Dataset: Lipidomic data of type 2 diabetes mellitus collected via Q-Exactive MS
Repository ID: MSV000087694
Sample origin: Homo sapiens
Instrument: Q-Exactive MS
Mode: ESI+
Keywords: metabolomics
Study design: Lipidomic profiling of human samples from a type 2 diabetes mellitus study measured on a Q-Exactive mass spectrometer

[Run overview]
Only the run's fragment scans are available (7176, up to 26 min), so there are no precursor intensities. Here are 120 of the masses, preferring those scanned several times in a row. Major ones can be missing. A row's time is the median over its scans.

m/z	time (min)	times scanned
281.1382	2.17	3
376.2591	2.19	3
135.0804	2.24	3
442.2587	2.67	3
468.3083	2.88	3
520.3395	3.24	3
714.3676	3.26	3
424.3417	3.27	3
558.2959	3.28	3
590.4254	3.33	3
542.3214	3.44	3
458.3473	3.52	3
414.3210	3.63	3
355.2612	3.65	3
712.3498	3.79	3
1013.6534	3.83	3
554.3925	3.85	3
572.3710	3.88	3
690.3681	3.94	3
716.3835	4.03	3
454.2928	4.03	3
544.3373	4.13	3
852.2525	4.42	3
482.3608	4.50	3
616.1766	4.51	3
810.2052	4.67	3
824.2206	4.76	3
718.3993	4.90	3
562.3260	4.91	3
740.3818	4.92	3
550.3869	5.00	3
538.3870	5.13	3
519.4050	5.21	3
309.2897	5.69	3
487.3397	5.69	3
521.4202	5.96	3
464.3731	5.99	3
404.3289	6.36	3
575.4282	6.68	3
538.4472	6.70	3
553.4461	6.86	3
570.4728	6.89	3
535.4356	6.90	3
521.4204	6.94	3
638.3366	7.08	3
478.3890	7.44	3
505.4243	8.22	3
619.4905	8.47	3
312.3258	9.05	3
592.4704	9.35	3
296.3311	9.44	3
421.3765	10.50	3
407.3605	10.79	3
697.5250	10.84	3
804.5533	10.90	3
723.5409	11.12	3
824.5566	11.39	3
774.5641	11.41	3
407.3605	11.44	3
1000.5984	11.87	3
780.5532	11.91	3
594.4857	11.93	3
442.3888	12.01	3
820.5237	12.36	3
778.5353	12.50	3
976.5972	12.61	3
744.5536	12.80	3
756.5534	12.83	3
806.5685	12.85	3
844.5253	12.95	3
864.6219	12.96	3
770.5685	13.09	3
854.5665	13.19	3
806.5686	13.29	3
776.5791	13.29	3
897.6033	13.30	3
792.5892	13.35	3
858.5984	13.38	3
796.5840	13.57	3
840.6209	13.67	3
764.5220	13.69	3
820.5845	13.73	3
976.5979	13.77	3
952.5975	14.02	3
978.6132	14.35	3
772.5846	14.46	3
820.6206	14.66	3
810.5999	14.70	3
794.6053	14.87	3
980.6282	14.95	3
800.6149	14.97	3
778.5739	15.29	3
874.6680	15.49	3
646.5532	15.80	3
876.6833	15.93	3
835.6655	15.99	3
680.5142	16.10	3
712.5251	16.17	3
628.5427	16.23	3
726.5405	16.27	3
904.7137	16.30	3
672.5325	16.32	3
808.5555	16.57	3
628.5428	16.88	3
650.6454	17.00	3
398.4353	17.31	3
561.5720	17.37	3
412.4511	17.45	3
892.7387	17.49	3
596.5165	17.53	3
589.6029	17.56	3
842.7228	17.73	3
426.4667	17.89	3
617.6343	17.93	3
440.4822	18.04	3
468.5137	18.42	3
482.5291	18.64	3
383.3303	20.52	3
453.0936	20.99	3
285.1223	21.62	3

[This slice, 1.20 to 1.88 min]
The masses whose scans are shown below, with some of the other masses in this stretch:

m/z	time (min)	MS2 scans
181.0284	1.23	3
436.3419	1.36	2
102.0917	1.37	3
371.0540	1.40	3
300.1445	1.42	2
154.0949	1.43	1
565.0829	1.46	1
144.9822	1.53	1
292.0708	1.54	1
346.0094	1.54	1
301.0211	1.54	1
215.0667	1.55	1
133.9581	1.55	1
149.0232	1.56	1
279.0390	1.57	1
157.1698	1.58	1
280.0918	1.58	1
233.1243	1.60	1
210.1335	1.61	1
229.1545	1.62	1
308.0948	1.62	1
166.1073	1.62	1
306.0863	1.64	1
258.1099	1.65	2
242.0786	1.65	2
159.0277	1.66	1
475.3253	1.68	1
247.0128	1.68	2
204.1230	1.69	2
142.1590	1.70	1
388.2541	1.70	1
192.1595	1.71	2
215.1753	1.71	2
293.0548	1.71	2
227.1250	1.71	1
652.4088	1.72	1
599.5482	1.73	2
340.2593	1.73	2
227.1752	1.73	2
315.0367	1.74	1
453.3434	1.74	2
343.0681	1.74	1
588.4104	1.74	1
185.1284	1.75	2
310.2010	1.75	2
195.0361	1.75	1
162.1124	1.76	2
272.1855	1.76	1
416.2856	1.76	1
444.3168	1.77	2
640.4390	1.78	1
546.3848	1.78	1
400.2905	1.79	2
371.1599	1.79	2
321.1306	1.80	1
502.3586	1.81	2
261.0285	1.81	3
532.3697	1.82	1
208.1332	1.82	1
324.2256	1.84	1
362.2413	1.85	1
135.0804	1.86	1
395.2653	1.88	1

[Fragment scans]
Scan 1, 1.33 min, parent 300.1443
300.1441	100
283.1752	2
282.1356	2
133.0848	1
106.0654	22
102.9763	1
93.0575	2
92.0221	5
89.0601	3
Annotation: Tentative composition C14H22NO6+. This scan alone may not settle the call.
Annotated peaks:
- 89.0601 C4H9O2+
- 93.0575 C6H7N+•
- 106.0654 C7H8N+
- 300.1441 C14H22NO6+ precursor

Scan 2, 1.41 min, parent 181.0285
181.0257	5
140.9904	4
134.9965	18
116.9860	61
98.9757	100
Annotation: Probably not a sample metabolite as such: calcium adduct ion, CaC6H9N2O2+.

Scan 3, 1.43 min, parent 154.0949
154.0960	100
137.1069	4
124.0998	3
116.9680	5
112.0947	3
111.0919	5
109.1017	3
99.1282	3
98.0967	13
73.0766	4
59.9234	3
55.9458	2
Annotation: By mass alone: 73.0766 C3H9N2+. No formula scored well. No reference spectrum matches.

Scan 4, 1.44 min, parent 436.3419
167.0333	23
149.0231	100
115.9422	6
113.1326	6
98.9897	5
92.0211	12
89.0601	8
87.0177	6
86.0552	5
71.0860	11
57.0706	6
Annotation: Ion C26H46NO4+, likely [M+NH4]+ of C26H42O4; structure open. Class: Benzene and substituted derivatives.
Annotated peaks:
- 57.0706 C4H9+
- 71.0860 C5H11+
- 113.1326 C8H17+
- 149.0231 C8H5O3+
Ranked candidates for C26H42O4 [M+NH4]+:
- Dinonyl phthalate, CCCCCCCCCOC(=O)c1ccccc1C(=O)OCCCCCCCCC 11%
- Octyl decyl phthalate, CCCCCCCCCCOC(=O)c1ccccc1C(=O)OCCCCCCCC 5%
- 1-O-heptyl 2-O-undecyl benzene-1,2-dicarboxylate, CCCCCCCCCCCOC(=O)c1ccccc1C(=O)OCCCCCCC 4%
- bis(2-ethylheptyl) benzene-1,2-dicarboxylate, CCCCCC(CC)COC(=O)c1ccccc1C(=O)OCC(CC)CCCCC 3%
- other 77%

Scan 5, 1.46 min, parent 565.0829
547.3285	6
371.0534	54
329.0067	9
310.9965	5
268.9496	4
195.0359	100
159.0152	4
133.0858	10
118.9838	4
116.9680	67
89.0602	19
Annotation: By mass alone: 133.0858 C6H13O3+, 89.0602 C4H9O2+. No formula scored well. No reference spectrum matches.

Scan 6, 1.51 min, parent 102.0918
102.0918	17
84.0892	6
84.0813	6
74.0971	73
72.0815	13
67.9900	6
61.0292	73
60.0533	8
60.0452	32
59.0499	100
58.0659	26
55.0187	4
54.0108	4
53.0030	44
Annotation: Mass differences fit CO to 74.0971, CH2O to 72.0815, C3H6 to 60.0452. By mass alone: 84.0813 C5H10N+, 74.0971 C4H12N+, 72.0815 C4H10N+. No formula scored well. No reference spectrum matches.

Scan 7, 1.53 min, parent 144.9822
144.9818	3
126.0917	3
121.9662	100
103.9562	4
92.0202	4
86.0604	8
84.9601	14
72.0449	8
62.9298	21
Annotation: Reads as inorganic or metal-containing ion.

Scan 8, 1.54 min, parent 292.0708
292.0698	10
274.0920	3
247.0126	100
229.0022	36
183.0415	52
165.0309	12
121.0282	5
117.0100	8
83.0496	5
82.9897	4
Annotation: Probably not a sample metabolite as such: calcium adduct ion, CaC9H18NO7+.

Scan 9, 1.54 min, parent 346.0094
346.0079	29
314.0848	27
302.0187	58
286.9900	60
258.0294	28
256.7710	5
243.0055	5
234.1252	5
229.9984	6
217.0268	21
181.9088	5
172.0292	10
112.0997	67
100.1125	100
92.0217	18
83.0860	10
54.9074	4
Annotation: By mass alone: 100.1125 C6H14N+, 83.0860 C6H11+. No formula scored well. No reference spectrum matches.

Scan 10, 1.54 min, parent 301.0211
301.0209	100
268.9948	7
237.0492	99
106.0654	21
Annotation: Tentative composition C8H16KNaO6P+. This ion alone may not settle the call.

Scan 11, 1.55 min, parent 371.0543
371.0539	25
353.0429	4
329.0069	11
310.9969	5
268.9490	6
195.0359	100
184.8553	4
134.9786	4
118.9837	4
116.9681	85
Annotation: Reads as metal adduct ion.

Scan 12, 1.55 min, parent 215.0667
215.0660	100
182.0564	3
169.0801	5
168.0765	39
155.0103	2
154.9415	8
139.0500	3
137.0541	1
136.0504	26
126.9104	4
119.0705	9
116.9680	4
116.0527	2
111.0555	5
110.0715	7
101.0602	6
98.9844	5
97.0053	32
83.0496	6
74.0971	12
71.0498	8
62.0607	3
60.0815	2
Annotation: By mass alone: 119.0705 C5H11O3+, 111.0555 C5H7N2O+, 110.0715 C5H8N3+, 101.0602 C5H9O2+, 83.0496 C5H7O+, 71.0498 C4H7O+, 62.0607 C2H8NO+. No formula scored well. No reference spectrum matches.

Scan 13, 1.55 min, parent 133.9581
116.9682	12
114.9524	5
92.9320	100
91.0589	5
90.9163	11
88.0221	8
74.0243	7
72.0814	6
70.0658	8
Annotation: No formula scored well. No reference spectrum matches.

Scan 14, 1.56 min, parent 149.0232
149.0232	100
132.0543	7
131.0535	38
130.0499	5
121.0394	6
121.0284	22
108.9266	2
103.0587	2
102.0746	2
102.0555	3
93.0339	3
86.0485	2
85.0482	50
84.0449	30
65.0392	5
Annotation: The ion is C8H5O3+. May be an in-source fragment.

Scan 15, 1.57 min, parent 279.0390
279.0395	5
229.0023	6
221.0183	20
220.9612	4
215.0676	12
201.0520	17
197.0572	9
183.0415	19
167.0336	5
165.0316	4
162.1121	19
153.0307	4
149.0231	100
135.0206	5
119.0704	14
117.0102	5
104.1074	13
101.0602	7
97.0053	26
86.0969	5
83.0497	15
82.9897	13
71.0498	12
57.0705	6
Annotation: The ion is C8H17KO6P+. This ion alone may not settle the call.

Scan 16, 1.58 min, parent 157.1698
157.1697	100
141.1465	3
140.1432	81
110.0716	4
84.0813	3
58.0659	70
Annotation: [M+H]+ of C9H20N2; best candidate, uncertain: 4-Amino-2,2,6,6-tetramethylpyridine, CC1(C)CC(N)CC(C)(C)N1.
Annotated peaks:
- 58.0659 C3H8N+ (loss of C6H13N)
- 140.1432 C9H18N+ (loss of NH3)
- 157.1697 C9H21N2+ precursor
Ranked candidates for C9H20N2 [M+H]+:
- 4-Amino-2,2,6,6-tetramethylpyridine, CC1(C)CC(N)CC(C)(C)N1 53%
- other 47%

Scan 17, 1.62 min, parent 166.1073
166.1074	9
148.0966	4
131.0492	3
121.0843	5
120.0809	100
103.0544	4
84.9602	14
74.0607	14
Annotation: Tentative composition C6H16NO4+. This spectrum alone may not be enough to confirm it. Much of the strong signal is not assigned to this ion.

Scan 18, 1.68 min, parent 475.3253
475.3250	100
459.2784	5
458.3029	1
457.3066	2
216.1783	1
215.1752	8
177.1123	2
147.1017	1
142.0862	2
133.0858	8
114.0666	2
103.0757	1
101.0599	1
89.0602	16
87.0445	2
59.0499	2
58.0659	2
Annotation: [M+Na]+ of C24H44N4O4, probably O=C1CCCCCNC(=O)CCCCCNC(=O)CCCCCNC(=O)CCCCCN1. This ion alone may not settle the call.
Annotated peaks:
- 58.0659 C3H8N+
- 59.0499 C3H7O+
- 87.0445 C4H7O2+
- 101.0599 C5H9O2+
- 103.0757 C5H11O2+
- 114.0666 C4H8N3O+
- 142.0862 C7H12NO2+
- 147.1017 C7H15O3+
- 215.1752 C11H23N2O2+
- 475.3250 C24H44N4NaO4+ precursor

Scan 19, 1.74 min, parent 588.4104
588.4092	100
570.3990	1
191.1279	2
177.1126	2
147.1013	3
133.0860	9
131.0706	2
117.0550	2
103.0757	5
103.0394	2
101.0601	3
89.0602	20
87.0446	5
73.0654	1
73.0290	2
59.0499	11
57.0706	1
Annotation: By mass alone: 133.0860 C6H13O3+, 131.0706 C6H11O3+, 117.0550 C5H9O3+, 103.0757 C5H11O2+, 103.0394 C4H7O3+, 101.0601 C5H9O2+, 89.0602 C4H9O2+, 87.0446 C4H7O2+, 73.0290 C3H5O2+. No formula scored well. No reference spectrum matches.

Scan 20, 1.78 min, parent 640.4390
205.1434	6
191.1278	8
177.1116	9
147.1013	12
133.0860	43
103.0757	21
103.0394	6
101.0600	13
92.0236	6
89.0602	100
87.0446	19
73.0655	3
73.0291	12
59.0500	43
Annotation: By mass alone: 133.0860 C6H13O3+, 103.0757 C5H11O2+, 103.0394 C4H7O3+, 101.0600 C5H9O2+, 89.0602 C4H9O2+, 87.0446 C4H7O2+, 73.0291 C3H5O2+. No formula scored well. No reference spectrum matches.

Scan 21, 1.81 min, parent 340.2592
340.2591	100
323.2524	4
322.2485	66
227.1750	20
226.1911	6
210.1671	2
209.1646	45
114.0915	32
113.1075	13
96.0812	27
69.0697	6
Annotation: The ion is C18H34N3O3+. Class: Lactams.
Annotated peaks:
- 69.0697 C5H9+
- 96.0812 C6H10N+
- 113.1075 C6H13N2+
- 114.0915 C6H12NO+
- 209.1646 C12H21N2O+
- 226.1911 C12H24N3O+
- 340.2591 C18H34N3O3+ precursor

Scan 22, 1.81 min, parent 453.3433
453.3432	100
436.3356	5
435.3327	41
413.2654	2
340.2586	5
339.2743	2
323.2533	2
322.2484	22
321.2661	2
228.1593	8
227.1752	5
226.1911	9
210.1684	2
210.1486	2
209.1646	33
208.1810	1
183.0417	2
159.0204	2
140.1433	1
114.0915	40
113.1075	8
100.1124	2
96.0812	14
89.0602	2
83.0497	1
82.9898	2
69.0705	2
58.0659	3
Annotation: Elutes with scan 18, and together they fit one molecule, C24H44N4O4, as [M+Na]+ there and [M+H]+ here. So this ion is probably C24H45N4O4+.
Annotated peaks:
- 58.0659 C3H8N+
- 69.0705 C5H9+
- 96.0812 C6H10N+
- 100.1124 C6H14N+
- 113.1075 C6H13N2+
- 114.0915 C6H12NO+
- 209.1646 C12H21N2O+
- 210.1486 C12H20NO2+
- 226.1911 C12H24N3O+
- 227.1752 C12H23N2O2+
- 228.1593 C12H22NO3+
- 453.3432 C24H45N4O4+ precursor

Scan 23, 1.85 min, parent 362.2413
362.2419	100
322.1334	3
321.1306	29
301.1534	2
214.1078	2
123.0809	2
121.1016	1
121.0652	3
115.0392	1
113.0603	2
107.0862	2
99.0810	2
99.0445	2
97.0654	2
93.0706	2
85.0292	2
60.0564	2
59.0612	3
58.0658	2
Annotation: The ion is C18H33N3NaO3+. This ion alone may not settle the call.

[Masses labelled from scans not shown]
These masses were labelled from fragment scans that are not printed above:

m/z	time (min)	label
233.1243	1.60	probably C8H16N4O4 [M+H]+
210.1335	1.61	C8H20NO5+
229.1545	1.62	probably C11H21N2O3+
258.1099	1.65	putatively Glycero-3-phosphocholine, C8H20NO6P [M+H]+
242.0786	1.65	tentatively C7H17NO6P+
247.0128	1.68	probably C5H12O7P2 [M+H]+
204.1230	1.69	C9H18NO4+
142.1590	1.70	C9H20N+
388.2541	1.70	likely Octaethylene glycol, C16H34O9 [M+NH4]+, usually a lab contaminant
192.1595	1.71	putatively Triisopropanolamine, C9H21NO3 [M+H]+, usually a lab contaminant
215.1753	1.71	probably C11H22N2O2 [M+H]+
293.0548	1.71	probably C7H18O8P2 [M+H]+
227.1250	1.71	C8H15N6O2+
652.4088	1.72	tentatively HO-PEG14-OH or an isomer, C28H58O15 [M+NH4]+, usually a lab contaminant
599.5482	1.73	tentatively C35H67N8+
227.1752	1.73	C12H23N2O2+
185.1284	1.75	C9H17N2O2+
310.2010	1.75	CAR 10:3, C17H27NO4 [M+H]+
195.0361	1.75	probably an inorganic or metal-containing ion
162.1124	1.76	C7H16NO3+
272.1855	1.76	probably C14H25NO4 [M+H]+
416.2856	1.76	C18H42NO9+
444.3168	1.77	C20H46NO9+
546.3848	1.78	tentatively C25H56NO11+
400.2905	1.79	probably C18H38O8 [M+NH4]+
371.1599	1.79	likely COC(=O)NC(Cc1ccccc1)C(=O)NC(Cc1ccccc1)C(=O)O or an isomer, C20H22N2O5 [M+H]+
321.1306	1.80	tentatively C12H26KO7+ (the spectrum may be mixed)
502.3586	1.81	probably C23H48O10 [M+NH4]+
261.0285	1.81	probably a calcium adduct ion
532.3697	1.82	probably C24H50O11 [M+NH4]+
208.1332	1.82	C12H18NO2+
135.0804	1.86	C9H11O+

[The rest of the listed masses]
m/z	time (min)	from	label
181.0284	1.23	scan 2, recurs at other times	probably a calcium adduct ion (perhaps background, or a peak's tail)
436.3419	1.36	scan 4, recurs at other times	probably C26H42O4 [M+NH4]+ (perhaps background, or a peak's tail)
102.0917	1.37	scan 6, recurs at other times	no label (perhaps background, or a peak's tail)
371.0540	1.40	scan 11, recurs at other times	probably a metal adduct ion (perhaps background, or a peak's tail)
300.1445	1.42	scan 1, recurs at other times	tentatively C14H22NO6+ (perhaps background, or a peak's tail)
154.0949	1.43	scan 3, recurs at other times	no label (perhaps background, or a peak's tail)
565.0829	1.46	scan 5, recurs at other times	no label (perhaps background, or a peak's tail)
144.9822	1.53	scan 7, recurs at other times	probably an inorganic or metal-containing ion (perhaps background, or a peak's tail)
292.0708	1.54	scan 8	probably a calcium adduct ion
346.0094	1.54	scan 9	no label
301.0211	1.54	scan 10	tentatively C8H16KNaO6P+
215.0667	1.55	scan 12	no label
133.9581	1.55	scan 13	no label
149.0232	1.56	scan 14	probably C8H5O3+
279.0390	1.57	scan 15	probably C8H17KO6P+
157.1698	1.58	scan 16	tentatively 4-Amino-2,2,6,6-tetramethylpyridine, C9H20N2 [M+H]+, usually a lab contaminant
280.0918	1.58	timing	probably [M+Na]+ of the molecule that gives 258.1099 (putatively Glycero-3-phosphocholine)
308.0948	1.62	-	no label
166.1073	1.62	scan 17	tentatively C6H16NO4+ (the spectrum may be mixed)
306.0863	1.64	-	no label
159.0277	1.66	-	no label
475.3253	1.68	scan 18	likely O=C1CCCCCNC(=O)CCCCCNC(=O)CCCCCNC(=O)CCCCCN1, C24H44N4O4 [M+Na]+, usually a lab contaminant
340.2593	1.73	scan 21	C18H34N3O3+
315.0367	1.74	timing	probably [M+Na]+ of the molecule that gives 293.0548 (C7H18O8P2)
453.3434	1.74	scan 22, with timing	probably [M+H]+ of the molecule that gives 475.3253 (likely O=C1CCCCCNC(=O)CCCCCNC(=O)CCCCCNC(=O)CCCCCN1), usually a lab contaminant
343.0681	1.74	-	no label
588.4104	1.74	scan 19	no label
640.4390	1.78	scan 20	no label
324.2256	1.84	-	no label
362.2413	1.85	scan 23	probably C18H33N3NaO3+
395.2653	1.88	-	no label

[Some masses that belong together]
- At 1.65 min, 2 masses probably come from one molecule, putatively Glycero-3-phosphocholine (C8H20NO6P): 258.1099 [M+H]+ and 280.0918 [M+Na]+.
- At 1.68 min, 2 masses probably come from one molecule, likely O=C1CCCCCNC(=O)CCCCCNC(=O)CCCCCNC(=O)CCCCCN1 (C24H44N4O4), usually a lab contaminant: 475.3253 [M+Na]+ and 453.3434 [M+H]+.
- At 1.71 min, 2 masses probably come from one molecule, C7H18O8P2: 293.0548 [M+H]+ and 315.0367 [M+Na]+.